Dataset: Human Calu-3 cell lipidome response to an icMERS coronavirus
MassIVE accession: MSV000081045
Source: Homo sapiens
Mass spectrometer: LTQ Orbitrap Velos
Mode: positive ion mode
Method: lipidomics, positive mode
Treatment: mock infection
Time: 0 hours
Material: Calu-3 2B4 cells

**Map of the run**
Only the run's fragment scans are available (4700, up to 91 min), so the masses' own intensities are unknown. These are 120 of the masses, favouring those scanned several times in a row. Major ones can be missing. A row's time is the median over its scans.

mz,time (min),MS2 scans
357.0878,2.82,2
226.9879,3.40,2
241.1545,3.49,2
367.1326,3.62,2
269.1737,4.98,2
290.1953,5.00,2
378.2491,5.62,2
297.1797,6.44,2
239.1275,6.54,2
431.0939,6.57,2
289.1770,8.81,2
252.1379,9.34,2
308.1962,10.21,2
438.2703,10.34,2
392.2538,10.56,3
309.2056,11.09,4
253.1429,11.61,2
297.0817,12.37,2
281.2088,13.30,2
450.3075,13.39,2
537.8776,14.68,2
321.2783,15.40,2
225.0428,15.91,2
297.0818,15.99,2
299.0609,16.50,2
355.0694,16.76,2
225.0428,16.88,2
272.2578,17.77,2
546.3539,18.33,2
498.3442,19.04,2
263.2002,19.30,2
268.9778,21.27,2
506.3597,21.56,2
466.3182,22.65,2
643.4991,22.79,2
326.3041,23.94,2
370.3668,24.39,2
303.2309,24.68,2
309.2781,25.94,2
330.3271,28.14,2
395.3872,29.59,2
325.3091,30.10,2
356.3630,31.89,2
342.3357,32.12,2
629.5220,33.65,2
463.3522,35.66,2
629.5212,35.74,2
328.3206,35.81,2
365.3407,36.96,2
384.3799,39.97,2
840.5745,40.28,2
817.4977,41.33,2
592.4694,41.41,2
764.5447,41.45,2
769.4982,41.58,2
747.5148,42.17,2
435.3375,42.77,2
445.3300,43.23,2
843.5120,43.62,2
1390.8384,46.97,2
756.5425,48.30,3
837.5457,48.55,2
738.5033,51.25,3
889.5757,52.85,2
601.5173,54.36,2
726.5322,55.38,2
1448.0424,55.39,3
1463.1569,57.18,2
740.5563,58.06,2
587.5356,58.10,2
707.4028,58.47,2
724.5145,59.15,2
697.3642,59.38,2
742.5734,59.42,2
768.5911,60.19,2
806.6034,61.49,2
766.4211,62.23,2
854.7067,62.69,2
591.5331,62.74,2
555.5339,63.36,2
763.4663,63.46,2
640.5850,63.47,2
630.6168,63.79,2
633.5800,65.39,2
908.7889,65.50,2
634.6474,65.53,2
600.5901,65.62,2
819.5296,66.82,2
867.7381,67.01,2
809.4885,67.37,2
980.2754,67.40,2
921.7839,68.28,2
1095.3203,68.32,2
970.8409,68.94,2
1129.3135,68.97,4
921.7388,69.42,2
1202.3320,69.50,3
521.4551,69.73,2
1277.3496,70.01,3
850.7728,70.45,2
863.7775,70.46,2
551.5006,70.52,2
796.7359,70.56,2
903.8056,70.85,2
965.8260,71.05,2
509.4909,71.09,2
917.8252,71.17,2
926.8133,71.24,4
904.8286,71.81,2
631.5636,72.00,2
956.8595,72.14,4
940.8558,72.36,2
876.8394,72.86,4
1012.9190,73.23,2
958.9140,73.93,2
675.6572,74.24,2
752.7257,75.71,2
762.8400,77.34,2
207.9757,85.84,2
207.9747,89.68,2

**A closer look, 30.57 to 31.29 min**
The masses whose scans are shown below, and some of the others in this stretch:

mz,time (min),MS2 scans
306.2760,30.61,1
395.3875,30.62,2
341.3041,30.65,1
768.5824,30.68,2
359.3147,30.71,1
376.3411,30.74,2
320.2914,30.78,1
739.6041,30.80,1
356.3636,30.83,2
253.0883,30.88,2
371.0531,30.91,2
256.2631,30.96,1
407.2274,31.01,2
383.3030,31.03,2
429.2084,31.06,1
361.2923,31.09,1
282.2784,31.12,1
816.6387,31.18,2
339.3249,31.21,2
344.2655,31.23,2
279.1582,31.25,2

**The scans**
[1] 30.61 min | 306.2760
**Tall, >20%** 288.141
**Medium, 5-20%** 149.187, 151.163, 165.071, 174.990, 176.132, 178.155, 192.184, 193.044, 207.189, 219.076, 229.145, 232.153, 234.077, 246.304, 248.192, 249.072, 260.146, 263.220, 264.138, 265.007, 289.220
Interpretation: Tentative composition C18H37NNaO+. Another ion of the same compound would help confirm this. Some main peaks are unassigned, so the spectrum may be mixed.

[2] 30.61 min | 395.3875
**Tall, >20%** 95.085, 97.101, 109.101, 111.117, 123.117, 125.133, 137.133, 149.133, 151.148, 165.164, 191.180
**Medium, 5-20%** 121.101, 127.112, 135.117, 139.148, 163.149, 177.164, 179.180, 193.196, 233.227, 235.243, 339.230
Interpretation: Likely formula C26H50O2 ([M+H]+, ion C26H51O2+).
Fragment ions:
95.085 C7H11+
97.101 C7H13+
109.101 C8H13+
111.117 C8H15+
121.101 C9H13+
123.117 C9H15+
125.133 C9H17+
127.112 C8H15O+
135.117 C10H15+
137.133 C10H17+
139.148 C10H19+
149.133 C11H17+
151.148 C11H19+
163.149 C12H19+
165.164 C12H21+
177.164 C13H21+
179.180 C13H23+
191.180 C14H23+
193.196 C14H25+
235.243 C17H31+

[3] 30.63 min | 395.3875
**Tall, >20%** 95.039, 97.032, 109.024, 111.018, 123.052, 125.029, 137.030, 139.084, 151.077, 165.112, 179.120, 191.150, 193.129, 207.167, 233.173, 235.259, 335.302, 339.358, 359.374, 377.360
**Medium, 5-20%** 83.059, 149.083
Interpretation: Composition C26H51O2+; not identified further. This scan alone may not settle the call. Some main peaks are unassigned, so the spectrum may be mixed.

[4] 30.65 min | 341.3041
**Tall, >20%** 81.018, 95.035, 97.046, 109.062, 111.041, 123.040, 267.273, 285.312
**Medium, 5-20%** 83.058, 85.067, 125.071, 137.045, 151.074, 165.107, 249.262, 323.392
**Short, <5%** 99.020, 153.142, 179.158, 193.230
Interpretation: Tentative composition C21H41O3+. This scan alone may not settle the call. Some main peaks are unassigned, so the spectrum may be mixed.

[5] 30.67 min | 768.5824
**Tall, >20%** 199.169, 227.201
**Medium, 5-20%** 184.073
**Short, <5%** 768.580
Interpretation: [M+NH4]+ of C40H78O12; probably CCCCCCCCCCCC(=O)OCCOCCOCCOCCOCCOCCOCCOCCOCCOC(=O)CCCCCCCCC or a near isomer. Likely class: Glycerolipids.
Fragment ions:
199.169 C12H23O2+
227.201 C14H27O2+
768.580 C40H82NO12+ precursor

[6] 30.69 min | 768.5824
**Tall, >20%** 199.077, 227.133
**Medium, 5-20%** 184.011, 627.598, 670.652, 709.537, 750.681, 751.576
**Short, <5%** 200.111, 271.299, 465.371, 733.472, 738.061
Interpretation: Composition C40H82NO12+; not identified further. This scan alone may not settle the call.

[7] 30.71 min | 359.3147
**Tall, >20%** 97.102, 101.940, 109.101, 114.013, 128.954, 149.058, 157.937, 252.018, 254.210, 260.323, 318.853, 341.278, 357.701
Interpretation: Tentative composition C21H43O4+.

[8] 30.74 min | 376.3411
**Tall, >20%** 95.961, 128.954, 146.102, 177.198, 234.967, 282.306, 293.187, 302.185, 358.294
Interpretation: Tentative composition C21H46NO4+. This scan alone may not settle the call.

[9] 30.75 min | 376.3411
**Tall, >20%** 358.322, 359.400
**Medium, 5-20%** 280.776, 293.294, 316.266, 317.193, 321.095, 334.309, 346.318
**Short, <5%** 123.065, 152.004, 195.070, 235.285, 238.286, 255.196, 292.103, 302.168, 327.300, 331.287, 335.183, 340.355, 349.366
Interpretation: Tentative composition C21H46NO4+. This scan alone may not settle the call.

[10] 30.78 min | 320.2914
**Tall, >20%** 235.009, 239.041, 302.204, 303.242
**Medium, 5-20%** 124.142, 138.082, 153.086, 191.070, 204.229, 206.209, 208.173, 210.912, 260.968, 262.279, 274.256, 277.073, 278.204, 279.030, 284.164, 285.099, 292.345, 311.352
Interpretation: Tentative composition C19H39NNaO+. Another ion of the same compound would help confirm this.

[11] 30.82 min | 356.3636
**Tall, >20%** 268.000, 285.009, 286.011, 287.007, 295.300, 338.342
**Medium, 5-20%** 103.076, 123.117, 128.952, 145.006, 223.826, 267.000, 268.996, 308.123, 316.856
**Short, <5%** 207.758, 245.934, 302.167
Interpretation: Fragments with one fitting formula: 123.117 C9H15+, 103.076 C5H11O2+.

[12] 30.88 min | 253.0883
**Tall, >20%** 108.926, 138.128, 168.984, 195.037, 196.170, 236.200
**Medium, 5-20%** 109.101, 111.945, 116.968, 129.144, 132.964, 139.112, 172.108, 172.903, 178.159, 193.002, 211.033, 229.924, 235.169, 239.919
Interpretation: Fragments with one fitting formula: 139.112 C9H15O+, 109.101 C8H13+.

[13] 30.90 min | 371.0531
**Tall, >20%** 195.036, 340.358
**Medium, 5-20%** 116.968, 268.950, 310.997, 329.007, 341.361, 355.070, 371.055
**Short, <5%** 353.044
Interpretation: Likely metal adduct ion. This scan alone may not settle the call.

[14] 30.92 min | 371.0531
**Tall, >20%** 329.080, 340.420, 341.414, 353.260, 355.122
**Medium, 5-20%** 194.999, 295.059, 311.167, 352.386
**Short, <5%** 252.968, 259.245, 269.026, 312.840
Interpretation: Likely metal adduct ion. This scan alone may not settle the call.

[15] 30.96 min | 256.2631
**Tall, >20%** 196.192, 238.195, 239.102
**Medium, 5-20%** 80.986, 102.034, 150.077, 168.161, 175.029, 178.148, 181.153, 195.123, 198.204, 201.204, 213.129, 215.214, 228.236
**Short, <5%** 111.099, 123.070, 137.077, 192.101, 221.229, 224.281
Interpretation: Tentative composition C16H34NO+. This scan alone may not settle the call. Some main peaks are unassigned, so the spectrum may be mixed.

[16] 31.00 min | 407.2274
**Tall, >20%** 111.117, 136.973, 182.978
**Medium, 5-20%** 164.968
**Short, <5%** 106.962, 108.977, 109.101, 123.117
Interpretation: Likely formula C20H38O4S2 ([M+H]+, ion C20H39O4S2+).
Fragment ions:
109.101 C8H13+
111.117 C8H15+
123.117 C9H15+
136.973 C3H5O2S2+
164.968 C4H5O3S2+
182.978 C4H7O4S2+
Structure candidates for C20H38O4S2 [M+H]+, most likely first:
26% CCCCC(CC)COC(=O)CSSCC(=O)OCC(CC)CCCC
12% CC(C)CCCCCOC(=O)CSSCC(=O)OCCCCCC(C)C
6% octyl 2-[(2-octoxy-2-oxoethyl)disulfanyl]acetate, CCCCCCCCOC(=O)CSSCC(=O)OCCCCCCCC
56% something else

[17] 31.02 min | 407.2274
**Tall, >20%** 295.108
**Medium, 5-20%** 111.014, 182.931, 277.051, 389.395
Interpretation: Composition C20H39O4S2+; not identified further. This scan alone may not settle the call. Some main peaks are unassigned, so the spectrum may be mixed.

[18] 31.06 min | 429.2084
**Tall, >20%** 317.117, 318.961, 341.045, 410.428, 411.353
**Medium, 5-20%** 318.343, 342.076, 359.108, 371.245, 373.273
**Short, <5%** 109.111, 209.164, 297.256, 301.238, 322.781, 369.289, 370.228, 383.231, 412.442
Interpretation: Comes out with scan 16, and the two masses fit one molecule, C20H38O4S2, as [M+H]+ there and [M+Na]+ here. That would make the ion C20H38NaO4S2+.

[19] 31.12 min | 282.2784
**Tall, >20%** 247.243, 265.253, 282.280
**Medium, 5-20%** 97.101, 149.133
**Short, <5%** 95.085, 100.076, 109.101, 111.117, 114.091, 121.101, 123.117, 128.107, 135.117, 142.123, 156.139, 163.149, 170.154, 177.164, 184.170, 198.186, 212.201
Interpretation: A weak lead: FA 18:1 amide, C18H35NO, [M+H]+.
Fragment ions:
95.085 C7H11+
97.101 C7H13+
100.076 C5H10NO+
109.101 C8H13+
111.117 C8H15+
114.091 C6H12NO+
121.101 C9H13+
123.117 C9H15+
128.107 C7H14NO+
135.117 C10H15+
142.123 C8H16NO+
149.133 C11H17+
156.139 C9H18NO+
170.154 C10H20NO+
184.170 C11H22NO+ loss of C7H14
198.186 C12H24NO+ loss of C6H12
212.201 C13H26NO+ loss of C5H10
247.243 C18H31+ loss of H2O + NH3
265.253 C18H33O+ loss of NH3
282.280 C18H36NO+ precursor

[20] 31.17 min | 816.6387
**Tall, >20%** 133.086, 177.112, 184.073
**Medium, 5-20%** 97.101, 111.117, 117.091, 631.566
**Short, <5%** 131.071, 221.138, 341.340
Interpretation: Fragments with one fitting formula: 133.086 C6H13O3+, 111.117 C8H15+, 97.101 C7H13+.

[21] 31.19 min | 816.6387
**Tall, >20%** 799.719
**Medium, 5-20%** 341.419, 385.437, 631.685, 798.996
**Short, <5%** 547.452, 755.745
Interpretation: Composition C42H90NO13+; not identified further. This scan alone may not settle the call. Some main peaks are unassigned, so the spectrum may be mixed.

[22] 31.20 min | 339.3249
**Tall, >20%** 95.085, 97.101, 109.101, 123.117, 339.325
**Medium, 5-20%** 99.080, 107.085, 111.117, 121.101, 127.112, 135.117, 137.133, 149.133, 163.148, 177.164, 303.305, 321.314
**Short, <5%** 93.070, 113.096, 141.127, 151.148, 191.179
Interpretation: Likely formula C22H42O2 ([M+H]+, ion C22H43O2+).
Fragment ions:
93.070 C7H9+
95.085 C7H11+
97.101 C7H13+
99.080 C6H11O+
107.085 C8H11+
109.101 C8H13+
111.117 C8H15+
113.096 C7H13O+
121.101 C9H13+
123.117 C9H15+
127.112 C8H15O+
135.117 C10H15+
137.133 C10H17+
141.127 C9H17O+
149.133 C11H17+
151.148 C11H19+
163.148 C12H19+
177.164 C13H21+
303.305 C22H39+ loss of 2 H2O
321.314 C22H41O+ loss of H2O
339.325 C22H43O2+ precursor

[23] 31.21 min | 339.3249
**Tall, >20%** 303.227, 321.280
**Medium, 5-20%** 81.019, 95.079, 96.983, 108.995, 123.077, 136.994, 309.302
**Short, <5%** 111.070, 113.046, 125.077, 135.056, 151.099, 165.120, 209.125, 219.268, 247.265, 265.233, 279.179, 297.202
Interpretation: Tentative composition C22H43O2+. Some main peaks are unassigned, so the spectrum may be mixed.

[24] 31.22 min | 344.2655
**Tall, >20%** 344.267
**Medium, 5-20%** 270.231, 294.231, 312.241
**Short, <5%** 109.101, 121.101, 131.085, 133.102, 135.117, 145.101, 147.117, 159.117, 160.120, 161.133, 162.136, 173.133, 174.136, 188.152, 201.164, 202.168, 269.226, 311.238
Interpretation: Neutral losses: CH4O to 312.241. Fragments with one fitting formula: 135.117 C10H15+, 133.102 C10H13+, 131.085 C10H11+, 121.101 C9H13+, 109.101 C8H13+.

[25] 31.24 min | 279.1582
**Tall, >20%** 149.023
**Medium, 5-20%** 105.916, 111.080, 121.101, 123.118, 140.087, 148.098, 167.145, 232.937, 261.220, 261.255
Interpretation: Likely formula C16H22O4 ([M+H]+, ion C16H23O4+). Likely class: Benzene and substituted derivatives.
Fragment ions:
111.080 C7H11O+
121.101 C9H13+
149.023 C8H5O3+

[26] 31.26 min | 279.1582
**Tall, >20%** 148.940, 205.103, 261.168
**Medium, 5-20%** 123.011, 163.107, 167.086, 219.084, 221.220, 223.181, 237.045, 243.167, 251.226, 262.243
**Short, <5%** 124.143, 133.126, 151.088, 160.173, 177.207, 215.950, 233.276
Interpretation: Tentative composition C16H23O4+. Some main peaks are unassigned, so the spectrum may be mixed.

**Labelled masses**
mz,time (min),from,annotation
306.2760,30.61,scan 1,tentatively C18H37NNaO+ (the spectrum may be mixed)
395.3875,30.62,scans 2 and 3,probably C26H50O2 [M+H]+
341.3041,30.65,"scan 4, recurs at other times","tentatively C21H41O3+ (the spectrum may be mixed) (perhaps background, or a peak's tail)"
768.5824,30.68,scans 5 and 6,"likely CCCCCCCCCCCC(=O)OCCOCCOCCOCCOCCOCCOCCOCCOCCOC(=O)CCCCCCCCC or an isomer, C40H78O12 [M+NH4]+, usually a lab contaminant"
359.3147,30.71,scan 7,tentatively C21H43O4+
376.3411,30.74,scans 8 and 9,tentatively C21H46NO4+
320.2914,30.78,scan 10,tentatively C19H39NNaO+
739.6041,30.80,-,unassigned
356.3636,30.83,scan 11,unassigned
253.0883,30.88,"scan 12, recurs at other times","unassigned (perhaps background, or a peak's tail)"
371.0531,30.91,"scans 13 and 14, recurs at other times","probably a metal adduct ion (perhaps background, or a peak's tail)"
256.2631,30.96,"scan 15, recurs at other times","tentatively C16H34NO+ (the spectrum may be mixed) (perhaps background, or a peak's tail)"
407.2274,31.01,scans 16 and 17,probably C20H38O4S2 [M+H]+
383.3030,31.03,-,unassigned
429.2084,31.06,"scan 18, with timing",probably [M+Na]+ of the molecule that gives 407.2274 (C20H38O4S2)
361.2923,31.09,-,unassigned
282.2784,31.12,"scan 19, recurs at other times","tentatively FA 18:1 amide, C18H35NO [M+H]+, usually a lab contaminant (perhaps background, or a peak's tail)"
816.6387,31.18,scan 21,probably C42H90NO13+ (the spectrum may be mixed)
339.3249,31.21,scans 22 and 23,probably C22H42O2 [M+H]+
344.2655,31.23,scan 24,unassigned
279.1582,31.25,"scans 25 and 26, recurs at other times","probably C16H22O4 [M+H]+ (perhaps background, or a peak's tail)"

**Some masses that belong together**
- At 31.01 min, 2 masses probably come from one molecule, C20H38O4S2: 407.2274 [M+H]+ and 429.2084 [M+Na]+.